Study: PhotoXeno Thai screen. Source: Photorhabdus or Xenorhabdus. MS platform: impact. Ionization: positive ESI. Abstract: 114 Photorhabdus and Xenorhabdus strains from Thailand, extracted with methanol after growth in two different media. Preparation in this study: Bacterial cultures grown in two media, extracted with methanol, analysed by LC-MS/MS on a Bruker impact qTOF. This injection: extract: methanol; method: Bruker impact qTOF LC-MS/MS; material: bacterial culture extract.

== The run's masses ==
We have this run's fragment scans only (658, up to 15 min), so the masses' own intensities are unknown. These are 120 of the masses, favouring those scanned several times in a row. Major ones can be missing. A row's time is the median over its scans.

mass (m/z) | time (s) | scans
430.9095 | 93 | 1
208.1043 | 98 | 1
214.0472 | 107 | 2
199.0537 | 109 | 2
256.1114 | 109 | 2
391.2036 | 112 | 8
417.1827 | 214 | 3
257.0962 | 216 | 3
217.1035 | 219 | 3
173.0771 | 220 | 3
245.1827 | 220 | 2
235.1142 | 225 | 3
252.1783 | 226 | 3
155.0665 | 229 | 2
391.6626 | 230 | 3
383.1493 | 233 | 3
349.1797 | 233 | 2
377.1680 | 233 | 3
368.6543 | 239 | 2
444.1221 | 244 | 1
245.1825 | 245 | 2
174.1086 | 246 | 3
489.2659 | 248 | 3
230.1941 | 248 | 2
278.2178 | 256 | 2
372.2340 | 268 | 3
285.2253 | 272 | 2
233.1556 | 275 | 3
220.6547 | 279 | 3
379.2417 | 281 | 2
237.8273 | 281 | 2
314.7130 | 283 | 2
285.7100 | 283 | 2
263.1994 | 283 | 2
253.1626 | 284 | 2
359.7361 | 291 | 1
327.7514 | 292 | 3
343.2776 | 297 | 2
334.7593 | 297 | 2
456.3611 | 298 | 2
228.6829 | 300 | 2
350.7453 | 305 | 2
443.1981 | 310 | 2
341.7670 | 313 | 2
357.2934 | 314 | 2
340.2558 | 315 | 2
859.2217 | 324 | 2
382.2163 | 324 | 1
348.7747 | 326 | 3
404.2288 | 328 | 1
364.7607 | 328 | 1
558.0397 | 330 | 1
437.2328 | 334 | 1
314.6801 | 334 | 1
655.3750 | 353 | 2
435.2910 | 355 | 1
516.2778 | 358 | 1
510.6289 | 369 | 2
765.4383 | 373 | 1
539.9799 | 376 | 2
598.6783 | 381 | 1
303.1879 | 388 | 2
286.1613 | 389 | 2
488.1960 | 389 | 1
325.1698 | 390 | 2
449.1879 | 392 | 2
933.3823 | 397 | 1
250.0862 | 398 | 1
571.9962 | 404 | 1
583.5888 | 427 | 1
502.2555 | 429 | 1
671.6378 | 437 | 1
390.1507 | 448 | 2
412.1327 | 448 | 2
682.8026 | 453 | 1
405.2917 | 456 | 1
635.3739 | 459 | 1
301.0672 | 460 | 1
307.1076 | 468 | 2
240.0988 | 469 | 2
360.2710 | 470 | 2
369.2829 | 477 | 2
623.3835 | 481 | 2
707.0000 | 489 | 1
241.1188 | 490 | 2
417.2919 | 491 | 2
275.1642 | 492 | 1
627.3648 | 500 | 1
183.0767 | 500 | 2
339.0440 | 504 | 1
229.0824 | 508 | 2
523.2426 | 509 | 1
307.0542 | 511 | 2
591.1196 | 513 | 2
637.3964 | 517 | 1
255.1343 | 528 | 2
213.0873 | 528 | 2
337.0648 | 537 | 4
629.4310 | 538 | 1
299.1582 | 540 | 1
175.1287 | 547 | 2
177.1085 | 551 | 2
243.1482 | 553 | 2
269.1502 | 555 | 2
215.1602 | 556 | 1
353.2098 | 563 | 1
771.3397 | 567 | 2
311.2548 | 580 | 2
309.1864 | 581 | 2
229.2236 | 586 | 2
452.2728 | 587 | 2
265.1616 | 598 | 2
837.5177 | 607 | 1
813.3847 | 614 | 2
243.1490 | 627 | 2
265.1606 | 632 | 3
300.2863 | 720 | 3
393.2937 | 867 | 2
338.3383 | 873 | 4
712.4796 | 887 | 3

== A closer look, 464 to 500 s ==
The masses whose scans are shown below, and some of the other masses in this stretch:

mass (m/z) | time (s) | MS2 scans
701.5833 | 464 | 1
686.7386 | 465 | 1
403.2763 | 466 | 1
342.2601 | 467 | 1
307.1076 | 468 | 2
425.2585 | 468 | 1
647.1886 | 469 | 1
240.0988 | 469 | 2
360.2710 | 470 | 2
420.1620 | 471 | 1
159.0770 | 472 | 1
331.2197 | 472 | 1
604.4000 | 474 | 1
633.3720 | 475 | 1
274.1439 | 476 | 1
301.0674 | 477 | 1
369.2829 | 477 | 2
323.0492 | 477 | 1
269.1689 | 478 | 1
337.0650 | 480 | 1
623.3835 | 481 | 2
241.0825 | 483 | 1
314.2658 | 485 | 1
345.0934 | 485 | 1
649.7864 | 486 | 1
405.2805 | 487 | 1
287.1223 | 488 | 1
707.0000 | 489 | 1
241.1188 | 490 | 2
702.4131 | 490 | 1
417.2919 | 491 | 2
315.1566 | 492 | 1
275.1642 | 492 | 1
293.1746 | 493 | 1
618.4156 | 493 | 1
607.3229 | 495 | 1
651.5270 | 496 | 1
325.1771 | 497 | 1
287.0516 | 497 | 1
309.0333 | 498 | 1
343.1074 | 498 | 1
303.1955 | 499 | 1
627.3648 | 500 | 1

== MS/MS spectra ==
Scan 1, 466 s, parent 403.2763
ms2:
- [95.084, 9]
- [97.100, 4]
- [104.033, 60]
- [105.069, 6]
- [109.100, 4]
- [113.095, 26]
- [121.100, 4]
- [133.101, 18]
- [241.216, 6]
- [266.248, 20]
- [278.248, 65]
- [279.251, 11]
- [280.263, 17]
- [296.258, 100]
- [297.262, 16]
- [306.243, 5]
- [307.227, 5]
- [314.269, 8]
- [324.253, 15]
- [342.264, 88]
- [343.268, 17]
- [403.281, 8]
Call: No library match. Candidate ion formulas, none certain: C20H39N2O6+, score 0.16. By mass alone: 104.033 C3H6NO3+.

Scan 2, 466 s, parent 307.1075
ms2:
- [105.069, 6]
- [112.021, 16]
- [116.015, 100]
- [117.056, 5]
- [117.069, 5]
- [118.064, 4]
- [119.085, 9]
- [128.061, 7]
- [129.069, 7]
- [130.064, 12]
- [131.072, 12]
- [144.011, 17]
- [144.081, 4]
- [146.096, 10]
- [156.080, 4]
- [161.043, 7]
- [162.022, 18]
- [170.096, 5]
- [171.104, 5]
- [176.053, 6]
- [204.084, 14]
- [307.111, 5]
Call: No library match. Candidate ion formulas, none certain: C15H19N2O3S+, score 0.15.

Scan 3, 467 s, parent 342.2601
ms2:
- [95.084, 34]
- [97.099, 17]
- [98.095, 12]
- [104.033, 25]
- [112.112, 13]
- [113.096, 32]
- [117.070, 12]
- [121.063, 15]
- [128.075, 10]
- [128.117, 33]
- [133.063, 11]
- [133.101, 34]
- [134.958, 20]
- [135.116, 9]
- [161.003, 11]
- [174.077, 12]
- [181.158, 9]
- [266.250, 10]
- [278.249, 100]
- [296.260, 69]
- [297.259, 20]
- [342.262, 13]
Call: Ion formula probably C19H36NO4+. Confidence 0.80.
Annotated peaks:
342.262 = C19H36NO4+ precursor
278.249 = C18H32NO+
181.158 = C12H21O+
174.077 = C7H12NO4+
135.116 = C10H15+
133.101 = C10H13+
133.063 = C9H9O+
121.063 = C8H9O+
117.070 = C9H9+
113.096 = C7H13O+
112.112 = C7H14N+
104.033 = C3H6NO3+
98.095 = C6H12N+
97.099 = C7H13+
95.084 = C7H11+

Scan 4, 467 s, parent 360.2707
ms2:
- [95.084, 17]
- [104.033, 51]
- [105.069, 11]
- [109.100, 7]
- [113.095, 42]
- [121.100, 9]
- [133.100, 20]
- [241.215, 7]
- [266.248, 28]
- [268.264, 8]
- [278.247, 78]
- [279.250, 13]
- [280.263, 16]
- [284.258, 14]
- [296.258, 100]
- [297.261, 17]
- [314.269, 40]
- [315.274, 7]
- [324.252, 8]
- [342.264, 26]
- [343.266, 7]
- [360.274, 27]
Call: Ion C19H38NO5+, likely [M+H]+ of C19H37NO5; structure open. Confidence 0.99.
Annotated peaks:
360.274 = C19H38NO5+ precursor
342.264 = C19H36NO4+
324.252 = C19H34NO3+
314.269 = C18H36NO3+
296.258 = C18H34NO2+
284.258 = C17H34NO2+
280.263 = C18H34NO+
278.247 = C18H32NO+
268.264 = C17H34NO+
266.248 = C17H32NO+
241.215 = C15H29O2+
133.100 = C10H13+
121.100 = C9H13+
113.095 = C7H13O+
109.100 = C8H13+
105.069 = C8H9+
104.033 = C3H6NO3+
95.084 = C7H11+
Candidates for C19H37NO5 [M+H]+, with the chance of each:
2-amino-3-hydroxy-2-(hydroxymethyl)-12-oxooctadecanoic acid, CCCCCCC(=O)CCCCCCCCC(O)C(N)(CO)C(=O)O (0.43)
CCCCCCCCCCCC=CCC(O)C(O)C(N)(CO)C(=O)O (in silico) (0.03)
not listed (0.54)

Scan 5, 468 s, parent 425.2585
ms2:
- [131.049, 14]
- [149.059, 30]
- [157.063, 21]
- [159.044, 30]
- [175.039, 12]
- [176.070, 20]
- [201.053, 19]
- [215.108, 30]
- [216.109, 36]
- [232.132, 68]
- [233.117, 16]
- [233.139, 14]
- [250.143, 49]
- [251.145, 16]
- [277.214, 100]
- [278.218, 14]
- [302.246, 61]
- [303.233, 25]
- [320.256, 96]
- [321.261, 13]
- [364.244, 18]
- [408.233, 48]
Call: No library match. Candidate ion formulas, none certain: C22H37N2O6+, score 0.36. Precursor loses NH3 to 408.233.

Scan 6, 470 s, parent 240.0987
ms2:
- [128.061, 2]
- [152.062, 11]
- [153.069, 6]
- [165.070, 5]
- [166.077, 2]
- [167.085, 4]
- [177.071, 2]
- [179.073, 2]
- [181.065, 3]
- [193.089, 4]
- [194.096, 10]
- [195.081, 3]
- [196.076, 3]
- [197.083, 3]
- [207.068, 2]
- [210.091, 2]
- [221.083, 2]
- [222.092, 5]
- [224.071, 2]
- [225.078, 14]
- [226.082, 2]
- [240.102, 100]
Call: Level 3: related to the [M+H-H2O]+ ion of Beijinchrome D, CC(=O)c1c(O)cc2cccc3c2c1CC(C)(O)O3, with +HN -O (-0.9840 Da). (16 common, 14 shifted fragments) Ion formula C15H14NO2+. The formula is firmer than the structure.
Annotated peaks:
240.102 = C15H14NO2+ precursor
222.092 = C15H12NO+
196.076 = C13H10NO+
195.081 = C14H11O+
194.096 = C14H12N+
181.065 = C13H9O+
177.071 = C14H9+
167.085 = C13H11+
165.070 = C13H9+
153.069 = C12H9+

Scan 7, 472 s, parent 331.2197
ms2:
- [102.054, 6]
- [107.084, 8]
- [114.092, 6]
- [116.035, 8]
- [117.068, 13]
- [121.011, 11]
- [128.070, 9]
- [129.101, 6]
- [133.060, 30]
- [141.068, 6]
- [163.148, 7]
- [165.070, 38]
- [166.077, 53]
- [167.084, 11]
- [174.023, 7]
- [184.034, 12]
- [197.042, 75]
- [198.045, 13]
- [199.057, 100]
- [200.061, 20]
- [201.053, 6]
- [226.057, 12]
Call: Ion formula C16H31N2O5+; adduct and structure open. A better scan would help confirm this. Some main peaks are unassigned, so the spectrum may be mixed.

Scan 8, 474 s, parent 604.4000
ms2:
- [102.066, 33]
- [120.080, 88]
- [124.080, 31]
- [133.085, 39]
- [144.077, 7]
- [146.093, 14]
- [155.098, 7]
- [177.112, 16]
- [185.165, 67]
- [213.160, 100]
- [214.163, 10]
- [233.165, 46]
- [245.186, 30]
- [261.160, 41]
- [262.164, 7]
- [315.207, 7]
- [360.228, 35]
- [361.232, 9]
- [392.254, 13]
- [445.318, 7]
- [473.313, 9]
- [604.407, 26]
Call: Ion C32H54N5O6+, likely [M+H]+ of C32H53N5O6; structure open. Confidence 0.98.
Annotated peaks:
604.407 = C32H54N5O6+ precursor
392.254 = C21H34N3O4+
360.228 = C20H30N3O3+
233.165 = C14H21N2O+
185.165 = C10H21N2O+
144.077 = C5H10N3O2+
120.080 = C8H10N+
102.066 = C3H8N3O+

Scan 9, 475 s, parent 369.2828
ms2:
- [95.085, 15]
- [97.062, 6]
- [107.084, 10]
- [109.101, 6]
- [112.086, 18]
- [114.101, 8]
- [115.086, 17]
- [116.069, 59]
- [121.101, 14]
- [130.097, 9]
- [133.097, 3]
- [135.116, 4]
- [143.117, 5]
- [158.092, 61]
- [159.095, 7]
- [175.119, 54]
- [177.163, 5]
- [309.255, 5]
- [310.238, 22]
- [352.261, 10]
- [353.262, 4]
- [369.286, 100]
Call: Ion C19H37N4O3+, likely [M+H]+ of C19H36N4O3; structure open. Confidence 0.99.
Annotated peaks:
369.286 = C19H37N4O3+ precursor
352.261 = C19H34N3O3+
310.238 = C18H32NO3+
309.255 = C18H33N2O2+
177.163 = C13H21+
158.092 = C6H12N3O2+
143.117 = C7H15N2O+
135.116 = C10H15+
133.097 = C5H13N2O2+
130.097 = C5H12N3O+
121.101 = C9H13+
116.069 = C5H10NO2+
115.086 = C5H11N2O+
114.101 = C5H12N3+
112.086 = C5H10N3+
109.101 = C8H13+
107.084 = C8H11+
95.085 = C7H11+

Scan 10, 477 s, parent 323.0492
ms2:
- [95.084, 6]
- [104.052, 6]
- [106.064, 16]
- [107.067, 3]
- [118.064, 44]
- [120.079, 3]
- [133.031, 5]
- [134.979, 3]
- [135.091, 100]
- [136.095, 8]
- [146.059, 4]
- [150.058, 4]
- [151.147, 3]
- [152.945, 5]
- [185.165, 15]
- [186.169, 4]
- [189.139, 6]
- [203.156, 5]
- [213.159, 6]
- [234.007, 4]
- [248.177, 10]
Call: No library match. Candidate ion formulas, none certain: C14H15N2O3S2+, score 0.23.

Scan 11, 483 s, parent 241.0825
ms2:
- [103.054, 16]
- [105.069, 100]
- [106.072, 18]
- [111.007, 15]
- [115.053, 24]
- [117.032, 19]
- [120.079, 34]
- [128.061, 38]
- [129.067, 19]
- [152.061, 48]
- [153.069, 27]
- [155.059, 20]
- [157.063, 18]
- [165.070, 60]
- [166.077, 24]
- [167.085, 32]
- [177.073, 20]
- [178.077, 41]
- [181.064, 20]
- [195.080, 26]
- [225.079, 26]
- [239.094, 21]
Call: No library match. Candidate ion formulas, none certain: C15H13O3+, score 0.60. If C15H13O3+: peaks explained: 195.080 C14H11O+, 181.064 C13H9O+, 167.085 C13H11+, 165.070 C13H9+, 157.063 C11H9O+, 153.069 C12H9+, 129.067 C10H9+, 117.032 C8H5O+, 115.053 C9H7+, 111.007 C5H3O3+, 105.069 C8H9+, 103.054 C8H7+. Precursor loses C2H4O2 to 181.064.

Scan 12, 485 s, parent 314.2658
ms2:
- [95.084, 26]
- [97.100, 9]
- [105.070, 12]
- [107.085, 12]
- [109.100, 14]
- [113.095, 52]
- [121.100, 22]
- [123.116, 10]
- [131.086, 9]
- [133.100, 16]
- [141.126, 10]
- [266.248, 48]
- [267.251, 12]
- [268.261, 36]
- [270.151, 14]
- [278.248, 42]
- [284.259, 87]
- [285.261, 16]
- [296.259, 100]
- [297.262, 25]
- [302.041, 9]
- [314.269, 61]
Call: Ion formula C18H36NO3+; adduct and structure open. Confidence 0.93.
Annotated peaks:
314.269 = C18H36NO3+ precursor
296.259 = C18H34NO2+
284.259 = C17H34NO2+
278.248 = C18H32NO+
268.261 = C17H34NO+
266.248 = C17H32NO+
141.126 = C9H17O+
133.100 = C10H13+
131.086 = C10H11+
123.116 = C9H15+
121.100 = C9H13+
113.095 = C7H13O+
109.100 = C8H13+
107.085 = C8H11+
105.070 = C8H9+
97.100 = C7H13+
95.084 = C7H11+

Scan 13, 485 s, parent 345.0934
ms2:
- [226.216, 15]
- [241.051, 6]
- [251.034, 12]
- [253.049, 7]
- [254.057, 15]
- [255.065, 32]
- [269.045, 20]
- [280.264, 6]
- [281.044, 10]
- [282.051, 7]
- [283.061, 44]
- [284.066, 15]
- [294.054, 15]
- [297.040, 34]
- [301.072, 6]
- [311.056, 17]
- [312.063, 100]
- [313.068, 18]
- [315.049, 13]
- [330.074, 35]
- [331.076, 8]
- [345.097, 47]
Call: Ion C18H17O7+, likely [M+H]+ of C18H16O7; structure open. Confidence 0.98. Class: Anthracenes.
Annotated peaks:
345.097 = C18H17O7+ precursor
315.049 = C16H11O7+
311.056 = C17H11O6+
301.072 = C16H13O6+
297.040 = C16H9O6+
283.061 = C16H11O5+
281.044 = C16H9O5+
269.045 = C15H9O5+
255.065 = C15H11O4+
253.049 = C15H9O4+

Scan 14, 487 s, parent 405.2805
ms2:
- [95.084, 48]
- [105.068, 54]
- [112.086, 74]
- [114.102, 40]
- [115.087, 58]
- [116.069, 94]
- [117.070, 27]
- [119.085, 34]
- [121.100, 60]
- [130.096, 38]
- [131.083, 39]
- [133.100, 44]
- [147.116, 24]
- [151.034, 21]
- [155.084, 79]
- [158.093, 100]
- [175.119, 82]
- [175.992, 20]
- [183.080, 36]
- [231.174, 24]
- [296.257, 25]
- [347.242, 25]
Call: Ion C22H37N4O3+, likely [M+H]+ of C22H36N4O3; structure open. Confidence 0.80.
Annotated peaks:
347.242 = C19H31N4O2+
296.257 = C18H34NO2+
231.174 = C16H23O+
183.080 = C13H11O+
155.084 = C12H11+
147.116 = C11H15+
133.100 = C10H13+
131.083 = C10H11+
130.096 = C5H12N3O+
121.100 = C9H13+
119.085 = C9H11+
116.069 = C5H10NO2+
115.087 = C5H11N2O+
114.102 = C5H12N3+
112.086 = C5H10N3+
105.068 = C8H9+
95.084 = C7H11+

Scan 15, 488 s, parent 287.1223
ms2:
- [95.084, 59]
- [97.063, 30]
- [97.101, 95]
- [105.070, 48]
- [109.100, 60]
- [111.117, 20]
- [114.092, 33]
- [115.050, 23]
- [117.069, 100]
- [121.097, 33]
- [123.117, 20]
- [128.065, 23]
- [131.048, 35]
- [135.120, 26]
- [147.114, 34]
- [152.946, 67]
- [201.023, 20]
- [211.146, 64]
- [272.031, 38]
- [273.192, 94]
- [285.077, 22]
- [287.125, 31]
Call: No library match. No confident formula. By mass alone: 123.117 C9H15+, 111.117 C8H15+, 97.101 C7H13+.

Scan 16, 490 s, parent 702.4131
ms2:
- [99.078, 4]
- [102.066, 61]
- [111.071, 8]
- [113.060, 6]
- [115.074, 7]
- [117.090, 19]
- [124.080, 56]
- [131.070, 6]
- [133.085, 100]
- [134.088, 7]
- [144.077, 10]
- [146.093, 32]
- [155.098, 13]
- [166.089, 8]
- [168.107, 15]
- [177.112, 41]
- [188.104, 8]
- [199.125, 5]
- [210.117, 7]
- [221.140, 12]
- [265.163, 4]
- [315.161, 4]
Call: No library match. No confident formula.

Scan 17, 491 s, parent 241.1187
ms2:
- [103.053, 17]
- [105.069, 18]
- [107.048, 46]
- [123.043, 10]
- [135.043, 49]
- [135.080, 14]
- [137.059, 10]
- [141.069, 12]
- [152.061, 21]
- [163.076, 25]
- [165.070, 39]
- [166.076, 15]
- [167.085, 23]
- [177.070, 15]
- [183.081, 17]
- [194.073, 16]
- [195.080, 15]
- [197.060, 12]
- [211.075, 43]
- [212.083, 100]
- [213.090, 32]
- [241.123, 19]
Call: Ion formula probably C16H17O2+. May be an in-source fragment. Confidence 0.74.
Annotated peaks:
241.123 = C16H17O2+ precursor
213.090 = C14H13O2+
211.075 = C14H11O2+
197.060 = C13H9O2+
195.080 = C14H11O+
183.081 = C13H11O+
177.070 = C14H9+
167.085 = C13H11+
165.070 = C13H9+
163.076 = C10H11O2+
141.069 = C11H9+
137.059 = C8H9O2+
135.080 = C9H11O+
135.043 = C8H7O2+
123.043 = C7H7O2+
107.048 = C7H7O+
105.069 = C8H9+
103.053 = C8H7+

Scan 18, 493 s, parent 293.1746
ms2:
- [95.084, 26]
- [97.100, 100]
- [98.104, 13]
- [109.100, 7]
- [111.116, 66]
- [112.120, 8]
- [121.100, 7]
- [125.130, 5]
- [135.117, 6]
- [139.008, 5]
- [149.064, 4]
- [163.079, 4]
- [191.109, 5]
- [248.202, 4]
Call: Ion formula probably C17H25O4+. A better scan would help confirm this. Confidence 0.77.
Annotated peaks:
135.117 = C10H15+
125.130 = C9H17+
121.100 = C9H13+
111.116 = C8H15+
109.100 = C8H13+
97.100 = C7H13+
95.084 = C7H11+

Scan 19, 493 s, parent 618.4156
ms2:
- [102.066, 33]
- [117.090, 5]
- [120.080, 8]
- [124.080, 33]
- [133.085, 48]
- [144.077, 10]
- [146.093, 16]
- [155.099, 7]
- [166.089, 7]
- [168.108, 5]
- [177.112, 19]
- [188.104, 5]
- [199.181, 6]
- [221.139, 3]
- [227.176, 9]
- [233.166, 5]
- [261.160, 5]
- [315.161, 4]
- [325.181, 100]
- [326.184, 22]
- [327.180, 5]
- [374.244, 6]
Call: Ion C33H56N5O6+, likely [M+H]+ of C33H55N5O6; structure open. A better scan would help confirm this. Confidence 0.88.
Annotated peaks:
374.244 = C21H32N3O3+
233.166 = C14H21N2O+
199.181 = C11H23N2O+
144.077 = C5H10N3O2+
120.080 = C8H10N+
117.090 = C6H13O2+
102.066 = C3H8N3O+

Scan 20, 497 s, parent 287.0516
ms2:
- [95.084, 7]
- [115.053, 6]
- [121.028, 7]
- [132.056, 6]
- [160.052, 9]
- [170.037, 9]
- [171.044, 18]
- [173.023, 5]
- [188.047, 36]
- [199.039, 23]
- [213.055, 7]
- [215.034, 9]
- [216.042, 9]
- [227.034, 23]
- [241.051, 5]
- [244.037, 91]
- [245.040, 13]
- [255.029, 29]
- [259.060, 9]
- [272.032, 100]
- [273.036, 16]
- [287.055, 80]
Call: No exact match. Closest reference: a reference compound, COc1cc(O)cc2oc3cc(O)ccc3c(=O)c12 ([M+H]+ 259.0601), shifted by +27.9949 (+CO). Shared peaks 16, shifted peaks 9. Likely C15H10O6, observed as [M+H]+. The scaffold is a hypothesis.
Annotated peaks:
287.055 = C15H11O6+ precursor
259.060 = C14H11O5+
227.034 = C13H7O4+
215.034 = C12H7O4+
213.055 = C13H9O3+
199.039 = C12H7O3+
171.044 = C11H7O2+
121.028 = C7H5O2+
115.053 = C9H7+

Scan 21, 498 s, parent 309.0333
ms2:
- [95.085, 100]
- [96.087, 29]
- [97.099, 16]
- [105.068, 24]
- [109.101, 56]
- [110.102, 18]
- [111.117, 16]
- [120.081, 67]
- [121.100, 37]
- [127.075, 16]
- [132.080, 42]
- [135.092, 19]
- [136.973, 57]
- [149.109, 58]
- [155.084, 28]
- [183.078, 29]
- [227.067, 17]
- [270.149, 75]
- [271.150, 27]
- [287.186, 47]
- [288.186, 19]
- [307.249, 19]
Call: Comes out with scan 20, and the two masses fit one molecule, C15H10O6, as [M+H]+ there and [M+Na]+ here. Without that clue: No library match. No confident formula. By mass alone: 97.099 C7H13+.

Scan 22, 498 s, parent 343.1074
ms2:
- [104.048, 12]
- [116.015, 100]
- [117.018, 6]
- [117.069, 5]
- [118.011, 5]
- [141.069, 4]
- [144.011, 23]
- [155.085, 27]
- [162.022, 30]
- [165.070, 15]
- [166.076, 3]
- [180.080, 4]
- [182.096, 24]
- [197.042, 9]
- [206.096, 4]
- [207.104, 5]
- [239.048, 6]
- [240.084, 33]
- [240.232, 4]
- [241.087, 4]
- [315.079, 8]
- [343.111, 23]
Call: Ion formula probably C18H19N2O3S+. Confidence 0.57.
Annotated peaks:
343.111 = C18H19N2O3S+ precursor
315.079 = C16H15N2O3S+
240.084 = C15H14NS+
239.048 = C10H11N2O3S+
197.042 = C13H9S+
182.096 = C13H12N+
162.022 = C5H8NO3S+
155.085 = C12H11+
144.011 = C5H6NO2S+
141.069 = C11H9+
117.069 = C9H9+
116.015 = C4H6NOS+
104.048 = C7H6N+

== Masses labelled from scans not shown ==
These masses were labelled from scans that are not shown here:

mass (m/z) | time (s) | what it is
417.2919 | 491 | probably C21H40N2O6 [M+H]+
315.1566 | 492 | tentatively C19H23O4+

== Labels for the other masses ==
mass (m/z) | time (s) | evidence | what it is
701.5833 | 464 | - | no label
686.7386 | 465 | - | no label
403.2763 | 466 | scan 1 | no label
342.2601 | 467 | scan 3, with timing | probably [M+H-H2O]+ of the molecule that gives 360.2710 (C19H37NO5)
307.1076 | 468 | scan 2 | no label
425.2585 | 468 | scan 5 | no label
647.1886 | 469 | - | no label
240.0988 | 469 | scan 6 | C15H14NO2+
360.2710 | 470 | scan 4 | probably C19H37NO5 [M+H]+
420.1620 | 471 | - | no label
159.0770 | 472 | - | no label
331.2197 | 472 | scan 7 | probably C16H31N2O5+ (the spectrum may be mixed)
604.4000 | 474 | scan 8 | probably C32H53N5O6 [M+H]+
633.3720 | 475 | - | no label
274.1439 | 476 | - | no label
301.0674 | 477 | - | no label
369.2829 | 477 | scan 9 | probably C19H36N4O3 [M+H]+
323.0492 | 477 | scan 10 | no label
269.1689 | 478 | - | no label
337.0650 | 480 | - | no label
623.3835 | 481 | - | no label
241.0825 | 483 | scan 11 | no label
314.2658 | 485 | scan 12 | C18H36NO3+
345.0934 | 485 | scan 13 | probably C18H16O7 [M+H]+
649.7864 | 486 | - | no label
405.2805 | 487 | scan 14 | probably C22H36N4O3 [M+H]+
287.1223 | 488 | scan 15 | no label
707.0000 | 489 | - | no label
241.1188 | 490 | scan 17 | tentatively C16H17O2+
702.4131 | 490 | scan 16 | no label
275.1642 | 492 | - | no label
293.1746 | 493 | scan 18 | tentatively C17H25O4+
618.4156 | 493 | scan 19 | probably C33H55N5O6 [M+H]+
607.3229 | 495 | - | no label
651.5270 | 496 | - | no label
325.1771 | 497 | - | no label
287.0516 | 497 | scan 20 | probably C15H10O6 [M+H]+
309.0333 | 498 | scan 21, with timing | probably [M+Na]+ of the molecule that gives 287.0516 (C15H10O6)
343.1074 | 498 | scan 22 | tentatively C18H19N2O3S+
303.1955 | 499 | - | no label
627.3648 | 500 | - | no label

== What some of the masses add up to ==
- At 470 s, 2 masses probably come from one molecule, C19H37NO5: 360.2710 [M+H]+ and 342.2601 [M+H-H2O]+.
- At 497 s, 2 masses probably come from one molecule, C15H10O6: 287.0516 [M+H]+ and 309.0333 [M+Na]+.